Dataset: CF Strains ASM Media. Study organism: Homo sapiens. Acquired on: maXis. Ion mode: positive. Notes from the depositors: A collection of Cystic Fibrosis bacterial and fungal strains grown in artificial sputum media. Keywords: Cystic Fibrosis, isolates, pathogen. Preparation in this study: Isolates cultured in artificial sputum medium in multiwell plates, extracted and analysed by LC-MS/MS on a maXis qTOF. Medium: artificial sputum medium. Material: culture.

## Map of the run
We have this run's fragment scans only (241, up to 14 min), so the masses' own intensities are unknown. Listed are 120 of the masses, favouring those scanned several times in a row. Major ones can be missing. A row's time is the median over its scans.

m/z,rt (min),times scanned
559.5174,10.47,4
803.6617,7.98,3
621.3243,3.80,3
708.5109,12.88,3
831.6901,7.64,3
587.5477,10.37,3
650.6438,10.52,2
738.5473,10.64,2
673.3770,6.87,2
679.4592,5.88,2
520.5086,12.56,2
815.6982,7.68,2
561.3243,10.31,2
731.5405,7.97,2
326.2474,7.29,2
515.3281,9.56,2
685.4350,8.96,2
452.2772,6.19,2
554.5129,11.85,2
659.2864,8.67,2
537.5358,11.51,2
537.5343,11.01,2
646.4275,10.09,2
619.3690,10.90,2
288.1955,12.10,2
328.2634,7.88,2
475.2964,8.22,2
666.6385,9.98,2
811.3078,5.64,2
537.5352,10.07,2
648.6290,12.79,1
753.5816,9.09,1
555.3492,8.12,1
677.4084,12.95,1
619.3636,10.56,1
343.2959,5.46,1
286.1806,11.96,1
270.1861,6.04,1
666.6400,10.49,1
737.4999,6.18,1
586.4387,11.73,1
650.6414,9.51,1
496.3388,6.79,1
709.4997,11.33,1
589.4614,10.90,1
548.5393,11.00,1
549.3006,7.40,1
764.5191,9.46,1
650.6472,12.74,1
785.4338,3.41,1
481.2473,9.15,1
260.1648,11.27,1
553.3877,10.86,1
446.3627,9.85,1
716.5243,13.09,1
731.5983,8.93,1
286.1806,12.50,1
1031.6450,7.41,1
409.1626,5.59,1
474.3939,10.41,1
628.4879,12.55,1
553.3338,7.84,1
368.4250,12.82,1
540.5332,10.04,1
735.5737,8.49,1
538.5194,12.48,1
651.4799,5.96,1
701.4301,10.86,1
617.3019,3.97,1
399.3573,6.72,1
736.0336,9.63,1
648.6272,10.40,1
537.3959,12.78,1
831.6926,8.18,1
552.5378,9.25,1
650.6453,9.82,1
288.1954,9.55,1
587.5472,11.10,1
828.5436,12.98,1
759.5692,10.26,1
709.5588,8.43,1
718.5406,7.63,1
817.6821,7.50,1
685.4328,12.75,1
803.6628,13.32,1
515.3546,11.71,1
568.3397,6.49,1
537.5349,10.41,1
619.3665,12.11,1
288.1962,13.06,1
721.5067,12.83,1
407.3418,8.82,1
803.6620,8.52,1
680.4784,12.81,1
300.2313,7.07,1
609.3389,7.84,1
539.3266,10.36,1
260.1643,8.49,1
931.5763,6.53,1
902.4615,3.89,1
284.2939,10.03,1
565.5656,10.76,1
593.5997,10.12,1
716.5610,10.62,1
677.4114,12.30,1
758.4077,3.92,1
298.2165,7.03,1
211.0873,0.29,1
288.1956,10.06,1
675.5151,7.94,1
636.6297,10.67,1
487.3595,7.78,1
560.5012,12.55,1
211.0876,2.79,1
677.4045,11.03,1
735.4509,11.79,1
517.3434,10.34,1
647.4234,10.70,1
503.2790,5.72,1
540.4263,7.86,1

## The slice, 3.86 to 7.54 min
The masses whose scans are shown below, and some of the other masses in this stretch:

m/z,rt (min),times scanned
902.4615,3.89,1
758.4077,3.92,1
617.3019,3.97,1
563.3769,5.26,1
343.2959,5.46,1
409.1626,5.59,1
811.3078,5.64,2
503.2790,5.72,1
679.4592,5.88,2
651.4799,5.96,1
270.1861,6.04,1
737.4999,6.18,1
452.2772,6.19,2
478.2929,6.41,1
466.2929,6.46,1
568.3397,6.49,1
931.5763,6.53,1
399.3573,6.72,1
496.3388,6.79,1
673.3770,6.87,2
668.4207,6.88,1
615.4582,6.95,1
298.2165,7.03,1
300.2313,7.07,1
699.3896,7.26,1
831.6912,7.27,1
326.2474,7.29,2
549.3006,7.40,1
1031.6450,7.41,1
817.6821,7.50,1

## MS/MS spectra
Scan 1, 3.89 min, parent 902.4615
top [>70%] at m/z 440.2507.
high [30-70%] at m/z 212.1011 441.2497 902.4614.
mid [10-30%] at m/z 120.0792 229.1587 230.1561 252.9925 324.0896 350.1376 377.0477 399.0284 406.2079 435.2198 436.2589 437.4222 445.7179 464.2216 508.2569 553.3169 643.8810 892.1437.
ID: Ion formula probably C42H64N9O13+. Estimated probability 0.58.
Ranked candidates for C42H63N9O13 [M+H]+: CCC(C)C(NC(=O)C1CCCN1C(=O)C(CC(N)=O)NC(=O)C1CCCN1C(=O)C(NC(=O)C(CC(=O)O)NC(=O)C(CO)NC(=O)C(N)Cc1ccccc1)C(C)CC)C(=O)O, p=0.14 | something else, p=0.86
Assigned peaks: 902.4614: C42H64N9O13+ precursor | 437.4222: C26H53N4O+ | 229.1587: C16H21O+

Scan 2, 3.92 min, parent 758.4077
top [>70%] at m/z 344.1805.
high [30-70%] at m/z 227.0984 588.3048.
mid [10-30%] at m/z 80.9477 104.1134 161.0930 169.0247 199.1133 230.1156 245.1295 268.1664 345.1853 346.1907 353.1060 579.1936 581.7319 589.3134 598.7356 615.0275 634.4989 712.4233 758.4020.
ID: Likely formula C37H55N7O10 ([M+H]+, ion C37H56N7O10+). This scan alone may not settle the call. Estimated probability 0.81.
Ranked candidates for C37H55N7O10 [M+H]+: CC(NC(=O)C(N)C(C)C)C(=O)N1CCCC1C(=O)NC(Cc1ccccc1)C(=O)N1CCCC1C(=O)NC(CCC(=O)O)C(=O)NC(C(=O)O)C(C)C (in silico), p=0.18 | something else, p=0.82
Assigned peaks: 758.4020: C37H56N7O10+ precursor | 268.1664: C13H22N3O3+ | 245.1295: C14H17N2O2+ | 227.0984: C5H15N4O6+ | 199.1133: C14H15O+ | 169.0247: C6H5N2O4+ | 161.0930: C6H13N2O3+

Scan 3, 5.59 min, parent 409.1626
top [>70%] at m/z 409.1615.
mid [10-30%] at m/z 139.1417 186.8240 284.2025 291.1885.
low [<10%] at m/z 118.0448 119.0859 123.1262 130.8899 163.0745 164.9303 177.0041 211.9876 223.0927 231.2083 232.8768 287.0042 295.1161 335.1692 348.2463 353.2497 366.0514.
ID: Ion formula probably C22H26NaO6+. This scan alone may not settle the call.

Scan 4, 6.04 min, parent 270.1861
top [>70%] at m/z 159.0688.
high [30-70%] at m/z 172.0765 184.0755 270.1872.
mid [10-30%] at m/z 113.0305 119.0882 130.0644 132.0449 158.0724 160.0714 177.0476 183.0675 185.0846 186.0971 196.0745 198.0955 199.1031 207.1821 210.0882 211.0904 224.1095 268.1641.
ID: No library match. Ranked ion formulas (unconfirmed): C18H24NO+ 0.63. Top candidate: [M+H]+ of C18H23NO. If C18H24NO+: fragments: 184.0755 C12H10NO+, 172.0765 C11H10NO+, 132.0449 C8H6NO+, 130.0644 C9H8N+.

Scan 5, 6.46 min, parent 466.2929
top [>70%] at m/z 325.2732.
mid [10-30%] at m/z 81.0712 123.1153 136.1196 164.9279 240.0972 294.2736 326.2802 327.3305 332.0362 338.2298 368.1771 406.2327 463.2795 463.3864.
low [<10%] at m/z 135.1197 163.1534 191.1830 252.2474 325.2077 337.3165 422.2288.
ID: Fragments are those of a lysophosphatidylethanolamine. Mass fits LPE 17:1, C22H44NO7P, as [M+H]+.
Assigned peaks: 422.2288: C19H37NO7P+ | 406.2327: C19H37NO6P+ | 325.2732: C20H37O3+ | 81.0712: C6H9+

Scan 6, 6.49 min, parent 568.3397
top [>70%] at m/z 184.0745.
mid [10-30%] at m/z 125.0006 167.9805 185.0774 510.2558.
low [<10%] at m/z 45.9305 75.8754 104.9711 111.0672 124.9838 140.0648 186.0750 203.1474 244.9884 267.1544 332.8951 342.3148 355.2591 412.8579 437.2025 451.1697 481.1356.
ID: A weak lead: LPC 22:6, C30H50NO7P, [M+H]+. Estimated probability 0.58.
Assigned peaks: 355.2591: C17H40O5P+ | 342.3148: C24H40N+ | 186.0750: C8H12NO4+ | 125.0006: C2H6O4P+

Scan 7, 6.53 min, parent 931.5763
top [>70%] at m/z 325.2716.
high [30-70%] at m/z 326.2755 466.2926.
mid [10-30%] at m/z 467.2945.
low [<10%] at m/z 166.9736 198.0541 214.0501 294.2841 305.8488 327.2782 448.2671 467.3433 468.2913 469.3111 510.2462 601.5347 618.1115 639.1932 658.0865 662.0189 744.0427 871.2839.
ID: Comes out with scan 5, and the two masses fit one molecule, C22H44NO7P, as [M+H]+ there and [2M+H]+ here. The ion is then C44H89N2O14P2+.
Assigned peaks: 325.2716: C20H37O3+ | 214.0501: C12H8NO3+ | 166.9736: C3H4O6P+

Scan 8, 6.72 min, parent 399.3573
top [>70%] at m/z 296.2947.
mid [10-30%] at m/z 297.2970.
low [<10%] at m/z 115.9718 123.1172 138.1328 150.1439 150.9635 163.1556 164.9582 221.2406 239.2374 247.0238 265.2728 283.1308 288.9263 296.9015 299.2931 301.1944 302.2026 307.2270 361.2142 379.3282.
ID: Likely formula C23H46N2O3 ([M+H]+, ion C23H47N2O3+). Estimated probability 0.87.
Ranked candidates for C23H46N2O3 [M+H]+: pendecamaine, CCCCCCCCCCCCCCCC(=O)NCCC[N+](C)(C)CC(=O)[O-], p=0.46 | something else, p=0.54
Assigned peaks: 296.2947: C19H38NO+ | 239.2374: C16H31O+ | 123.1172: C9H15+

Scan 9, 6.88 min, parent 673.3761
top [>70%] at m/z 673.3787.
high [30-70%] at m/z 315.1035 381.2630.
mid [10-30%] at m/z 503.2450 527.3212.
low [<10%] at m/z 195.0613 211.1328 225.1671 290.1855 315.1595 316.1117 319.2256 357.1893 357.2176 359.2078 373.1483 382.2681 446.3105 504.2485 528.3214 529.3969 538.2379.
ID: Tentatively Rha-Rha-C10-C10, CCCCCCCC(CC(=O)O)OC(=O)CC(CCCCCCC)OC1OC(C)C(O)C(O)C1OC1OC(C)C(O)C(O)C1O or a related isomer (C32H58O13, [M+Na]+). Estimated probability 0.62.
Assigned peaks: 673.3787: C32H58NaO13+ precursor | 359.2078: C18H31O7+ | 211.1328: C12H19O3+ | 195.0613: C8H12NaO4+

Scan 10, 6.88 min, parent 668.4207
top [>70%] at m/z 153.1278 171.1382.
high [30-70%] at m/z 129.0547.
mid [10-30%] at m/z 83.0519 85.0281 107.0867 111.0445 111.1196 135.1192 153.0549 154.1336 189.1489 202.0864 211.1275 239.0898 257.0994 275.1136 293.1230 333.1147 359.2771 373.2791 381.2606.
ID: Appears at about the same time as scan 9, and together they fit one molecule, C32H58O13, as [M+Na]+ there and [M+NH4]+ here. The ion is then C32H62NO13+.
Ranked candidates for C32H58O13 [M+NH4]+: Rha-Rha-C10-C10, CCCCCCCC(CC(=O)O)OC(=O)CC(CCCCCCC)OC1OC(C)C(O)C(O)C1OC1OC(C)C(O)C(O)C1O, p=0.28 | CCCCCCCC(CC(=O)O)OC(=O)CC(CCCCCCC)OC1OC(C)C(O)C(OC2OC(C)C(O)C(O)C2O)C1O, p=0.27 | CCCCCCCC(CC(=O)O)OC(=O)CC(CCCCCCC)OC1(OC2OC(C)C(O)C(O)C2O)COC(C)C(O)C1O, p=0.05 | CCCCCCCC(CC(=O)O)OC(=O)CC(CCCCCCC)OC1OC(C)C(O)C(O)C1(O)C1OC(C)C(O)C(O)C1O, p=0.03 | something else, p=0.37
Assigned peaks: 359.2771: C20H39O5+ | 293.1230: C12H21O8+ | 275.1136: C12H19O7+ | 239.0898: C12H15O5+ | 202.0864: C12H12NO2+ | 189.1489: C10H21O3+ | 171.1382: C10H19O2+ | 153.1278: C10H17O+ | 153.0549: C8H9O3+ | 129.0547: C6H9O3+ | 111.0445: C6H7O2+ | 107.0867: C8H11+ | 85.0281: C4H5O2+

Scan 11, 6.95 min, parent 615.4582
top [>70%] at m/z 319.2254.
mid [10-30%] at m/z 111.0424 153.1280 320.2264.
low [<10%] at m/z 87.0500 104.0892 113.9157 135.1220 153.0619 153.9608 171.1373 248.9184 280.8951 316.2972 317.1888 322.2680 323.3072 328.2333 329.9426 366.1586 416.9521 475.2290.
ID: The ion is C36H64NaO6+. This scan alone may not settle the call. Estimated probability 0.94.
Assigned peaks: 171.1373: C10H19O2+ | 153.1280: C10H17O+ | 111.0424: C4H8NaO2+

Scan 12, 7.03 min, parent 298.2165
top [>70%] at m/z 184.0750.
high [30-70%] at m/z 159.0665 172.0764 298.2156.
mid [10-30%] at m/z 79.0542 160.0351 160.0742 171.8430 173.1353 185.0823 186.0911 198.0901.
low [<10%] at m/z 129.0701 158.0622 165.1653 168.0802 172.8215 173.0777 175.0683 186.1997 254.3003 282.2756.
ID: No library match. Ranked ion formulas (unconfirmed): C20H28NO+ 0.92. Top candidate: [M+H]+ of C20H27NO. If C20H28NO+: fragments: 198.0901 C13H12NO+, 186.0911 C12H12NO+, 184.0750 C12H10NO+, 172.0764 C11H10NO+, 168.0802 C12H10N+, 129.0701 C10H9+, 79.0542 C6H7+.

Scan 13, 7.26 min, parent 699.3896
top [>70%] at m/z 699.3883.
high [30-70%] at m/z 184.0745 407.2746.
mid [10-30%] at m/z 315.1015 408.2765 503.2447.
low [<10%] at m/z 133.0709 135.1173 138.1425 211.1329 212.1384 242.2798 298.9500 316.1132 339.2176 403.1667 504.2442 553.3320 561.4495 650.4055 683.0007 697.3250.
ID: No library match. No formula scored well. Precursor loses C6H10O4 to 553.3320. Small ions: 135.1173 C10H15+.

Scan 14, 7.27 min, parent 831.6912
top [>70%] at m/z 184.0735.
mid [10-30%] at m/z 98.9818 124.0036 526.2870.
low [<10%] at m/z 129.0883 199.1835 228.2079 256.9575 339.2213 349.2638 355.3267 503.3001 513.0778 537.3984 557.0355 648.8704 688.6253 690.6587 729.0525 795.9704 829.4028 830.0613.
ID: Ion formula probably C47H96N2O7P+.
Assigned peaks: 688.6253: C44H82NO4+ | 537.3984: C27H58N2O6P+ | 184.0735: C5H15NO4P+

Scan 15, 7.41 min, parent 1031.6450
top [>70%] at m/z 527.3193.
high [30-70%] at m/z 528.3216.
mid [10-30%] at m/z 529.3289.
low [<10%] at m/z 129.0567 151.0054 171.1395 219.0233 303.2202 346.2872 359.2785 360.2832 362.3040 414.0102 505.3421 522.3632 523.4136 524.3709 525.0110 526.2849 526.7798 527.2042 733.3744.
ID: Ion formula probably C52H96NaO18+. Much of the strong signal is not assigned to this ion.

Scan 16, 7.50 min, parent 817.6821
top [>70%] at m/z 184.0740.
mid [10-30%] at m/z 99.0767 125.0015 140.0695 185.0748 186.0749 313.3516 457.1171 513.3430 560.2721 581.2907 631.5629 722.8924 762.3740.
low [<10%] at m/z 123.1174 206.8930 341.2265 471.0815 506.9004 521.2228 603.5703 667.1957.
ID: Probably PC O-38:2, C46H90NO7P, as [M+NH4]+. Estimated probability 0.75.
Assigned peaks: 186.0749: C8H12NO4+ | 184.0740: C5H15NO4P+ | 140.0695: C7H10NO2+ | 123.1174: C9H15+

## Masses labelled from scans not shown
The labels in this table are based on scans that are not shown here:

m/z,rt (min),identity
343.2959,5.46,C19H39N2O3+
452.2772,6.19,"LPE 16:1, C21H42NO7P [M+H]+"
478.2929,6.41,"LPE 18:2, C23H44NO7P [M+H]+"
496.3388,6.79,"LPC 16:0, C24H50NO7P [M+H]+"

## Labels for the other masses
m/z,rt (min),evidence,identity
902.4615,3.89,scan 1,tentatively C42H64N9O13+
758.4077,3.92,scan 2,probably C37H55N7O10 [M+H]+
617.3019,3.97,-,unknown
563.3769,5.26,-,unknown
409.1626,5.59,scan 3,tentatively C22H26NaO6+
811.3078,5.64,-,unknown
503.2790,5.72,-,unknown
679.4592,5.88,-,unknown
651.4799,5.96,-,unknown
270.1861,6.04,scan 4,unknown
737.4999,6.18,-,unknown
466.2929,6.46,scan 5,"LPE 17:1, C22H44NO7P [M+H]+"
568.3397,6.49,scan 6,"tentatively LPC 22:6, C30H50NO7P [M+H]+"
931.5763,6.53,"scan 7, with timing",probably [2M+H]+ of the molecule that gives 466.2929 (LPE 17:1)
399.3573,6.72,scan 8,probably C23H46N2O3 [M+H]+
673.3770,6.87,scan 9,"tentatively Rha-Rha-C10-C10 or an isomer, C32H58O13 [M+Na]+"
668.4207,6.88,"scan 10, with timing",probably [M+NH4]+ of the molecule that gives 673.3770 (tentatively Rha-Rha-C10-C10 or an isomer)
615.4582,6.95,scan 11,probably C36H64NaO6+
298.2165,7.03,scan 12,unknown
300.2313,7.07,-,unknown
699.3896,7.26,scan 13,unknown
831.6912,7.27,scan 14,tentatively C47H96N2O7P+
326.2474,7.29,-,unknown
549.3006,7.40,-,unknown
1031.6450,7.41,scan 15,tentatively C52H96NaO18+ (the spectrum may be mixed)
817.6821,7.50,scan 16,"likely PC O-38:2, C46H90NO7P [M+NH4]+"

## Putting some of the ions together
- At 6.46 min, 2 masses probably come from one molecule, LPE 17:1 (C22H44NO7P): 466.2929 [M+H]+ and 931.5763 [2M+H]+.
- At 6.87 min, 2 masses probably come from one molecule, tentatively Rha-Rha-C10-C10 or an isomer (C32H58O13): 673.3770 [M+Na]+ and 668.4207 [M+NH4]+.